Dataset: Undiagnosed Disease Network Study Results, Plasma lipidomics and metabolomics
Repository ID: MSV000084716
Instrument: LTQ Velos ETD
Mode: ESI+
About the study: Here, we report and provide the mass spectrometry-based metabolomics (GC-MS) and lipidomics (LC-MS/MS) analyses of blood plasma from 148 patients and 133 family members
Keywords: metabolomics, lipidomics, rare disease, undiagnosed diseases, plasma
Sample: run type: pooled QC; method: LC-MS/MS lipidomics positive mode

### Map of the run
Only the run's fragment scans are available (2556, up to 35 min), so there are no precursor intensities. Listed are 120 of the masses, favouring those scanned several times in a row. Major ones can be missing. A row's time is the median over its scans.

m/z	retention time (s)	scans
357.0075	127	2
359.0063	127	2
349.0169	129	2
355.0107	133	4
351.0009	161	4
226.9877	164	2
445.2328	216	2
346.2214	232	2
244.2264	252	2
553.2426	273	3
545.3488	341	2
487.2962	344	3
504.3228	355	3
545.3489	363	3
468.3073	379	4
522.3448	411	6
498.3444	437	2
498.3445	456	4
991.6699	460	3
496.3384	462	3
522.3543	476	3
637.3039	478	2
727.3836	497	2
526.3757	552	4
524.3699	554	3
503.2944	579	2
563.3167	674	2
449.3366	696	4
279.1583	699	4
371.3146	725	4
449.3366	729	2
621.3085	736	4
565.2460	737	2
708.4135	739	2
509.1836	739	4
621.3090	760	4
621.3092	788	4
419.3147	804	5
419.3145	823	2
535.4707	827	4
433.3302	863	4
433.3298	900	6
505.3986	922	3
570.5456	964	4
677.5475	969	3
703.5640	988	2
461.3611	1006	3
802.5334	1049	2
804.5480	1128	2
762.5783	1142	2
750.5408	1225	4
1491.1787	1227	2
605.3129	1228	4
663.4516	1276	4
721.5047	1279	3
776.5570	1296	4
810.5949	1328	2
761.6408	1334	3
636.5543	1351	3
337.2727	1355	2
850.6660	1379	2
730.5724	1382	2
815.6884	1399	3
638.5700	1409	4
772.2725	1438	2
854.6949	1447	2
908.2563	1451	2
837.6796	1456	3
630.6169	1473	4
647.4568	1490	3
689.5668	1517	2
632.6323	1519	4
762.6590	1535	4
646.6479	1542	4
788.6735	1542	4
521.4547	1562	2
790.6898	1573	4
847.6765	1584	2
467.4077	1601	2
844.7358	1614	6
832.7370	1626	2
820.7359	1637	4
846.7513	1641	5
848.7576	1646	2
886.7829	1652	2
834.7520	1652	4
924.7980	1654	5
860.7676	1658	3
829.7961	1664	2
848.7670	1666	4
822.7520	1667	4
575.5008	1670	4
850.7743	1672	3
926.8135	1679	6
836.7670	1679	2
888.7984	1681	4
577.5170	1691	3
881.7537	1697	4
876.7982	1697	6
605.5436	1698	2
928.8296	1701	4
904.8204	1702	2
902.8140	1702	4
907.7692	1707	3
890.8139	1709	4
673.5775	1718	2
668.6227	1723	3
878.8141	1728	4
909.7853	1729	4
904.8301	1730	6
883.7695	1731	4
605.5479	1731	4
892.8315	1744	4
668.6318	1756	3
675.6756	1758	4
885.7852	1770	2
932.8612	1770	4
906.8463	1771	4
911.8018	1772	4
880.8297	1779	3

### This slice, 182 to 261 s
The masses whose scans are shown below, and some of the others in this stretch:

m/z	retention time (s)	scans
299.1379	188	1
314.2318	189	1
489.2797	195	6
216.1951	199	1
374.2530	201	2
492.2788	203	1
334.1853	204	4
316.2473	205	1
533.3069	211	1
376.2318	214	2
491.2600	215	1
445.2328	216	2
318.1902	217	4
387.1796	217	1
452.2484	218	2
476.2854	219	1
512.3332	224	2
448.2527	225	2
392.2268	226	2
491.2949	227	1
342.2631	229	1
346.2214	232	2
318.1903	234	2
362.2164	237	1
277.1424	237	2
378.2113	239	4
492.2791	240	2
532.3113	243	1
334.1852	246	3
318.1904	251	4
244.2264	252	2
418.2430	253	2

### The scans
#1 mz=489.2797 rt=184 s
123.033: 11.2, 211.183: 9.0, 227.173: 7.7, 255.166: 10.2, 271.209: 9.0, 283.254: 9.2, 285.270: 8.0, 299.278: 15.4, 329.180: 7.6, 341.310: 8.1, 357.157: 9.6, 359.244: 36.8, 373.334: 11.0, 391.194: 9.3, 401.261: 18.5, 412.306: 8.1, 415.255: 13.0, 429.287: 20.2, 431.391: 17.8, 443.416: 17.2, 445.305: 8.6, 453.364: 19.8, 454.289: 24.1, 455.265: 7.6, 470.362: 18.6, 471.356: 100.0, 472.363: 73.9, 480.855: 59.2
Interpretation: Tentative composition C26H42NaO7+. This scan alone may not settle the call. Some main peaks are unassigned, so the spectrum may be mixed.

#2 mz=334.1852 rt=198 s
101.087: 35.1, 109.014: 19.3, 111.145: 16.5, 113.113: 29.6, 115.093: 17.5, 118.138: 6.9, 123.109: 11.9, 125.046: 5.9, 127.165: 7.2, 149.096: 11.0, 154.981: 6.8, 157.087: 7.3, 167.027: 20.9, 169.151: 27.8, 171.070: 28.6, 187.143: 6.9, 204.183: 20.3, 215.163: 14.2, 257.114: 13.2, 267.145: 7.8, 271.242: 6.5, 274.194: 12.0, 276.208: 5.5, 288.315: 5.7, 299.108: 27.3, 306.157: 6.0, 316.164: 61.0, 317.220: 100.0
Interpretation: Composition C15H28NO7+; not identified further. This scan alone may not settle the call. Some main peaks are unassigned, so the spectrum may be mixed.

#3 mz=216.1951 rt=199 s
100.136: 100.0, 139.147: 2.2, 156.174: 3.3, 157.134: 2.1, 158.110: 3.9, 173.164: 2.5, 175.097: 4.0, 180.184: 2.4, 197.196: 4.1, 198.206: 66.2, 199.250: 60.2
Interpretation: Tentative composition C12H26NO2+. This scan alone may not settle the call. Some main peaks are unassigned, so the spectrum may be mixed.

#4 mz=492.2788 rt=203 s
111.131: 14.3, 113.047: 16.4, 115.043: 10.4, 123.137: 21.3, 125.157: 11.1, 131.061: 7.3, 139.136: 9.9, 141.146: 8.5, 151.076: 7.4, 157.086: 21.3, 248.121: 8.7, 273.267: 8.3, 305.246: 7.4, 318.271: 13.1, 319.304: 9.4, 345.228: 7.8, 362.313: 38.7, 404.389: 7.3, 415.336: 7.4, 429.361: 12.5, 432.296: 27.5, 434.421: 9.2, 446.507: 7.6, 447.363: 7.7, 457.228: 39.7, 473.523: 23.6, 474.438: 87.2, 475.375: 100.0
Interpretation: Composition C23H42NO10+; not identified further. This scan alone may not settle the call.

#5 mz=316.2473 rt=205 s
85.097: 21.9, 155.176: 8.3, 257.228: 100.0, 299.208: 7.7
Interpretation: Tentative composition C17H34NO4+. Some main peaks are unassigned, so the spectrum may be mixed.

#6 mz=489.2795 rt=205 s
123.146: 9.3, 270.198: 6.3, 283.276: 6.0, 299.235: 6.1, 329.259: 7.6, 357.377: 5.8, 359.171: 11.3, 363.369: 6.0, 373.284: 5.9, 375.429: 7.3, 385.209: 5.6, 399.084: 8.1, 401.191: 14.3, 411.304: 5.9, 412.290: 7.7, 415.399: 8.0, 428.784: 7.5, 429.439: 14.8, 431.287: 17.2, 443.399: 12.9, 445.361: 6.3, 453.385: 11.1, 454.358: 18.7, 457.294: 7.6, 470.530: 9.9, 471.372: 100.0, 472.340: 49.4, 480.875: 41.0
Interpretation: Tentative composition C26H42NaO7+. This scan alone may not settle the call. Some main peaks are unassigned, so the spectrum may be mixed.

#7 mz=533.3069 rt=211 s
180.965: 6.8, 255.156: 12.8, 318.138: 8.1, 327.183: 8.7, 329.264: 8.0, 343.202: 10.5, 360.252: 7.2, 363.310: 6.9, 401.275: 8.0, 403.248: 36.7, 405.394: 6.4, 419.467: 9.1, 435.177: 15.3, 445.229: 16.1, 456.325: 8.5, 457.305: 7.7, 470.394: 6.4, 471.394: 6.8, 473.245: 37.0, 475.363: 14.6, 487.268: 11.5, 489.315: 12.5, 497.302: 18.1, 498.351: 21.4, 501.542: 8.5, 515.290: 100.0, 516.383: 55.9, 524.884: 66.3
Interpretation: Tentative composition C28H46NaO8+.

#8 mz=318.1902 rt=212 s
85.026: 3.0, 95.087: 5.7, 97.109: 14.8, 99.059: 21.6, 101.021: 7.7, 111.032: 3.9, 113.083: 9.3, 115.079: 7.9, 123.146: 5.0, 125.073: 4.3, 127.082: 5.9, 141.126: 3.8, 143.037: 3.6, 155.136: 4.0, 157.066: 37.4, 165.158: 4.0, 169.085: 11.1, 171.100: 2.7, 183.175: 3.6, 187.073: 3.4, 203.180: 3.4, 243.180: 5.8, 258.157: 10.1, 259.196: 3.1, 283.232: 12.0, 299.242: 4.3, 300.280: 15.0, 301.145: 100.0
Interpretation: Composition C15H28NO6+; not identified further. This scan alone may not settle the call. Some main peaks are unassigned, so the spectrum may be mixed.

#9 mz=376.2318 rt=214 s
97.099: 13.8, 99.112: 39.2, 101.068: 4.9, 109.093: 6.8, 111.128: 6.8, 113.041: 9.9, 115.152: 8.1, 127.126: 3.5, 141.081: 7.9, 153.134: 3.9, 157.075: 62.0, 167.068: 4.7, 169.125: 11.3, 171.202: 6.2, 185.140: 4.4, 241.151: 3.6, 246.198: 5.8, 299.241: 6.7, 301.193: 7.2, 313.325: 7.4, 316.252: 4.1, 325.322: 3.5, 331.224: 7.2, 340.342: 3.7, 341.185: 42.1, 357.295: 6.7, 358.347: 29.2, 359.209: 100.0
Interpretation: Tentative composition C18H34NO7+. This scan alone may not settle the call.

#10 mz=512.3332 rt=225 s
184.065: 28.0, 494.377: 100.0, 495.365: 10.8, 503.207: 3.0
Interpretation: Composition C24H51NO8P+; not identified further. This scan alone may not settle the call. Some main peaks are unassigned, so the spectrum may be mixed.

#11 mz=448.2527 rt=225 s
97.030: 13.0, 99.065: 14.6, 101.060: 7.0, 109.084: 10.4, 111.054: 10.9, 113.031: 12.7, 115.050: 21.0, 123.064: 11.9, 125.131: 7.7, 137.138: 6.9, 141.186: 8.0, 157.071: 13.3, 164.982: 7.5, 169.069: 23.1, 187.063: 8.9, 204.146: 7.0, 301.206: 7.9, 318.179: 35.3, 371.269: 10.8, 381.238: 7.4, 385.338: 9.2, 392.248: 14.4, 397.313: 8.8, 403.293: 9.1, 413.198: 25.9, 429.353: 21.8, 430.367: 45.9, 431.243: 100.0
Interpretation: Small ions: 115.050 C4H7N2O2+, 101.060 C5H9O2+.

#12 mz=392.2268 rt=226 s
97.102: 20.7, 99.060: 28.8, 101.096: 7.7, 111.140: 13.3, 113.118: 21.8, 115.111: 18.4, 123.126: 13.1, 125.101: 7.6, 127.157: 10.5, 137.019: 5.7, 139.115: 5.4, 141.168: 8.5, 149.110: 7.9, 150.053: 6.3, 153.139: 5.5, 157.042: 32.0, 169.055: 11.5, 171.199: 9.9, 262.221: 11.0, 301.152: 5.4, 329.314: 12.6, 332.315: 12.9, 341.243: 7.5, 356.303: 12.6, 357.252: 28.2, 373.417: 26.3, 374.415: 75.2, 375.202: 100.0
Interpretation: Tentative composition C18H34NO8+. This scan alone may not settle the call. Some main peaks are unassigned, so the spectrum may be mixed.

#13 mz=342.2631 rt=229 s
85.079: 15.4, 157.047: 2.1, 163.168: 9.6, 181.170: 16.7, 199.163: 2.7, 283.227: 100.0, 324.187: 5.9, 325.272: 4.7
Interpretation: Tentative composition C19H36NO4+. This scan alone may not settle the call. Estimated probability 0.83.
Annotated peaks: 283.227 = C17H31O3+ loss of C2H5NO

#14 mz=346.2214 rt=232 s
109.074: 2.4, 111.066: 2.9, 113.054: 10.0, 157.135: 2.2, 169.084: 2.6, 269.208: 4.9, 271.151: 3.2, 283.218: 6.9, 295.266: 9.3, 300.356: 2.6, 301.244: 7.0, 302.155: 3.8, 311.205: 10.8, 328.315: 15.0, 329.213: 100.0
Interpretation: Composition C17H32NO6+; not identified further. This scan alone may not settle the call. Some main peaks are unassigned, so the spectrum may be mixed.

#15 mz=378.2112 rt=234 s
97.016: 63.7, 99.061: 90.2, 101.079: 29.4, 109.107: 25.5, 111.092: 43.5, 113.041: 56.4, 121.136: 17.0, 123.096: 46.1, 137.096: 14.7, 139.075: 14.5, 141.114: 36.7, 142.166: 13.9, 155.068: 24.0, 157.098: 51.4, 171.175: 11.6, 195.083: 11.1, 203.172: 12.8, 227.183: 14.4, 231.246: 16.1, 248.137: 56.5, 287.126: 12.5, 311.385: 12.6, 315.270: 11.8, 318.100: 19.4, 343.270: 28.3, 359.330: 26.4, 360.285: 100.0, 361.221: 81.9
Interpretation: Tentative composition C17H32NO8+. This scan alone may not settle the call. Some main peaks are unassigned, so the spectrum may be mixed.

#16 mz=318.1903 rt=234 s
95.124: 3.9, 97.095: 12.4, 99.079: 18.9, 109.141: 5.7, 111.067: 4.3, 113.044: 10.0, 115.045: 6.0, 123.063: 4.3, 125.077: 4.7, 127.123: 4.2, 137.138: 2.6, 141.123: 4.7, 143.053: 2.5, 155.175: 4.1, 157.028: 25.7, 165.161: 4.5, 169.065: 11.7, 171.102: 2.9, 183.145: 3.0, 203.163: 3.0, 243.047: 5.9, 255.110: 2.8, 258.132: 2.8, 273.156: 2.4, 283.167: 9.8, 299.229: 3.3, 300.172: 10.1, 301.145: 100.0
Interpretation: Composition C15H28NO6+; not identified further. This scan alone may not settle the call. Some main peaks are unassigned, so the spectrum may be mixed.

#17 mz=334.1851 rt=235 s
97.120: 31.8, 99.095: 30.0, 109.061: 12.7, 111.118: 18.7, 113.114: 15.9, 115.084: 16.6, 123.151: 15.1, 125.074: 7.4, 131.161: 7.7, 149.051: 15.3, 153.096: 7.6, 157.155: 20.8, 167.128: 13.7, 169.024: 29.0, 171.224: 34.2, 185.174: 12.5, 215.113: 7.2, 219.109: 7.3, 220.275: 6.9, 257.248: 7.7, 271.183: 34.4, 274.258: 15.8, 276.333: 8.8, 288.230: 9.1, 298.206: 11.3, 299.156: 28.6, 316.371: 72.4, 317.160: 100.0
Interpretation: Composition C15H28NO7+; not identified further. This scan alone may not settle the call.

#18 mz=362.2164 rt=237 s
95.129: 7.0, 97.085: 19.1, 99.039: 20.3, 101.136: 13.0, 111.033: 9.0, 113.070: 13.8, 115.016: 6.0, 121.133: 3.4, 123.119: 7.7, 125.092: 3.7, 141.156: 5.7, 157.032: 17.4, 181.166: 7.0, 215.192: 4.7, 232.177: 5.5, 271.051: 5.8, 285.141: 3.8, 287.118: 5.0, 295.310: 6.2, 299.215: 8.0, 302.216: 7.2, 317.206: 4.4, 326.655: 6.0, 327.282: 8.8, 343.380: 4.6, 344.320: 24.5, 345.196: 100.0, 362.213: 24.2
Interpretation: Composition C17H32NO7+; not identified further. This scan alone may not settle the call. Some main peaks are unassigned, so the spectrum may be mixed.

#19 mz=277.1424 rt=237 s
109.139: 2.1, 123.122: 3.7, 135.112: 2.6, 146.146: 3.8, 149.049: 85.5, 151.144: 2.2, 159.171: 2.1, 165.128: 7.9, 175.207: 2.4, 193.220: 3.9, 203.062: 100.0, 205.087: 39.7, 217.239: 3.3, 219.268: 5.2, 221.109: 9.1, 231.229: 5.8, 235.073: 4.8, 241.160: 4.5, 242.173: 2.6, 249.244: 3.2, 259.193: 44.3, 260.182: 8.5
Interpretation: Composition C16H21O4+; not identified further. This scan alone may not settle the call. Some main peaks are unassigned, so the spectrum may be mixed.

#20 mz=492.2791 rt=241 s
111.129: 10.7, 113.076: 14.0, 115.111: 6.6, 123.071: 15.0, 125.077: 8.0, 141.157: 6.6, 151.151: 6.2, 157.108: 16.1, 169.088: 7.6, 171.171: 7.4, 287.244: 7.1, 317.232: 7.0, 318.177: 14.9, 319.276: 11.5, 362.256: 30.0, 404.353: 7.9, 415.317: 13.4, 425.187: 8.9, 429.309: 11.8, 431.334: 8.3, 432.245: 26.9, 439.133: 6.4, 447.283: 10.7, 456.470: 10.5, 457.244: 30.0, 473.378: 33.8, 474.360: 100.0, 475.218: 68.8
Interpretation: Composition C23H42NO10+; not identified further. This scan alone may not settle the call.

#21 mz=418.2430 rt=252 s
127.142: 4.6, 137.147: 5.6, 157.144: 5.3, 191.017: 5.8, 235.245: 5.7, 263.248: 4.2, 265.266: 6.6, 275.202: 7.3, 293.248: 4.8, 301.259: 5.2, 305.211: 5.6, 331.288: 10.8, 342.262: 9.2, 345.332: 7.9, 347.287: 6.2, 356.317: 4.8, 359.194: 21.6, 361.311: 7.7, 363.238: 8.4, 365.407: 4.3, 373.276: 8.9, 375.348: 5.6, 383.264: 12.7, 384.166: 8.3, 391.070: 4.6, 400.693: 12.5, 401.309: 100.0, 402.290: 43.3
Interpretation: Tentative composition C20H36NO8+. This scan alone may not settle the call. Some main peaks are unassigned, so the spectrum may be mixed.

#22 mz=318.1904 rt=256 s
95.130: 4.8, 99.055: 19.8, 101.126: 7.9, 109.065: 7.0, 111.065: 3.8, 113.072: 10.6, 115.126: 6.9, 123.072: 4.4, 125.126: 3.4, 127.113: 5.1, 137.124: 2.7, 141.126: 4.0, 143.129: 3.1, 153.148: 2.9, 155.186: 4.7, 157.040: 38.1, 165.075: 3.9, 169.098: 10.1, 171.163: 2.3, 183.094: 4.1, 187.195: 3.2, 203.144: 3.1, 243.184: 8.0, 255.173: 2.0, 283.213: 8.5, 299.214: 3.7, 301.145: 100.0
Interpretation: Composition C15H28NO6+; not identified further. This scan alone may not settle the call. Some main peaks are unassigned, so the spectrum may be mixed.

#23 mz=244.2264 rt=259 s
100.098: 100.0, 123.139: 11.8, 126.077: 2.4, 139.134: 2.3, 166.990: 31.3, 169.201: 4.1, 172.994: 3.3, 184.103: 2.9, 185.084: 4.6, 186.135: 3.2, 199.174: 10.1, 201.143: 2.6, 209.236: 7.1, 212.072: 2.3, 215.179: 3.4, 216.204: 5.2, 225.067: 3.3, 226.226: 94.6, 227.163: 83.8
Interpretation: Tentative composition C14H30NO2+. This scan alone may not settle the call. Some main peaks are unassigned, so the spectrum may be mixed.

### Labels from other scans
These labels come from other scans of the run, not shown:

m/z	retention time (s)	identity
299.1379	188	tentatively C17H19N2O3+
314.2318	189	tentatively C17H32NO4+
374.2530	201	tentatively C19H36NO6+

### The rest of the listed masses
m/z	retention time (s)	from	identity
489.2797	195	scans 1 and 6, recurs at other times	tentatively C26H42NaO7+ (the spectrum may be mixed) (perhaps background, or a peak's tail)
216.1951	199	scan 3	tentatively C12H26NO2+ (the spectrum may be mixed)
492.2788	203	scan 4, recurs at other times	probably C23H42NO10+ (perhaps background, or a peak's tail)
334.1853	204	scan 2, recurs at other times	probably C15H28NO7+ (the spectrum may be mixed) (perhaps background, or a peak's tail)
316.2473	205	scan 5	tentatively C17H34NO4+ (the spectrum may be mixed)
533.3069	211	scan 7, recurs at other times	tentatively C28H46NaO8+ (perhaps background, or a peak's tail)
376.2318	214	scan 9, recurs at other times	tentatively C18H34NO7+ (perhaps background, or a peak's tail)
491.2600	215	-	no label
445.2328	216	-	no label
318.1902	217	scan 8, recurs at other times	probably C15H28NO6+ (the spectrum may be mixed) (perhaps background, or a peak's tail)
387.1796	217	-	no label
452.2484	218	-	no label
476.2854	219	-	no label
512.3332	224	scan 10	probably C24H51NO8P+ (the spectrum may be mixed)
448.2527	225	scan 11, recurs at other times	no label (perhaps background, or a peak's tail)
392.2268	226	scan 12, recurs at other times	tentatively C18H34NO8+ (the spectrum may be mixed) (perhaps background, or a peak's tail)
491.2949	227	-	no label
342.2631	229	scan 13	tentatively C19H36NO4+
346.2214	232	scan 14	probably C17H32NO6+ (the spectrum may be mixed)
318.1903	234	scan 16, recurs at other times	probably C15H28NO6+ (the spectrum may be mixed) (perhaps background, or a peak's tail)
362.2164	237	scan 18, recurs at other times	probably C17H32NO7+ (the spectrum may be mixed) (perhaps background, or a peak's tail)
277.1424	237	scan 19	probably C16H21O4+ (the spectrum may be mixed)
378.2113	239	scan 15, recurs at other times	tentatively C17H32NO8+ (the spectrum may be mixed) (perhaps background, or a peak's tail)
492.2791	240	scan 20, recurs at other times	probably C23H42NO10+ (perhaps background, or a peak's tail)
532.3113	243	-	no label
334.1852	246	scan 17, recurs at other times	probably C15H28NO7+ (perhaps background, or a peak's tail)
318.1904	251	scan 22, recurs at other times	probably C15H28NO6+ (the spectrum may be mixed) (perhaps background, or a peak's tail)
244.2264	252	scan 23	tentatively C14H30NO2+ (the spectrum may be mixed)
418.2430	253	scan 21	tentatively C20H36NO8+ (the spectrum may be mixed)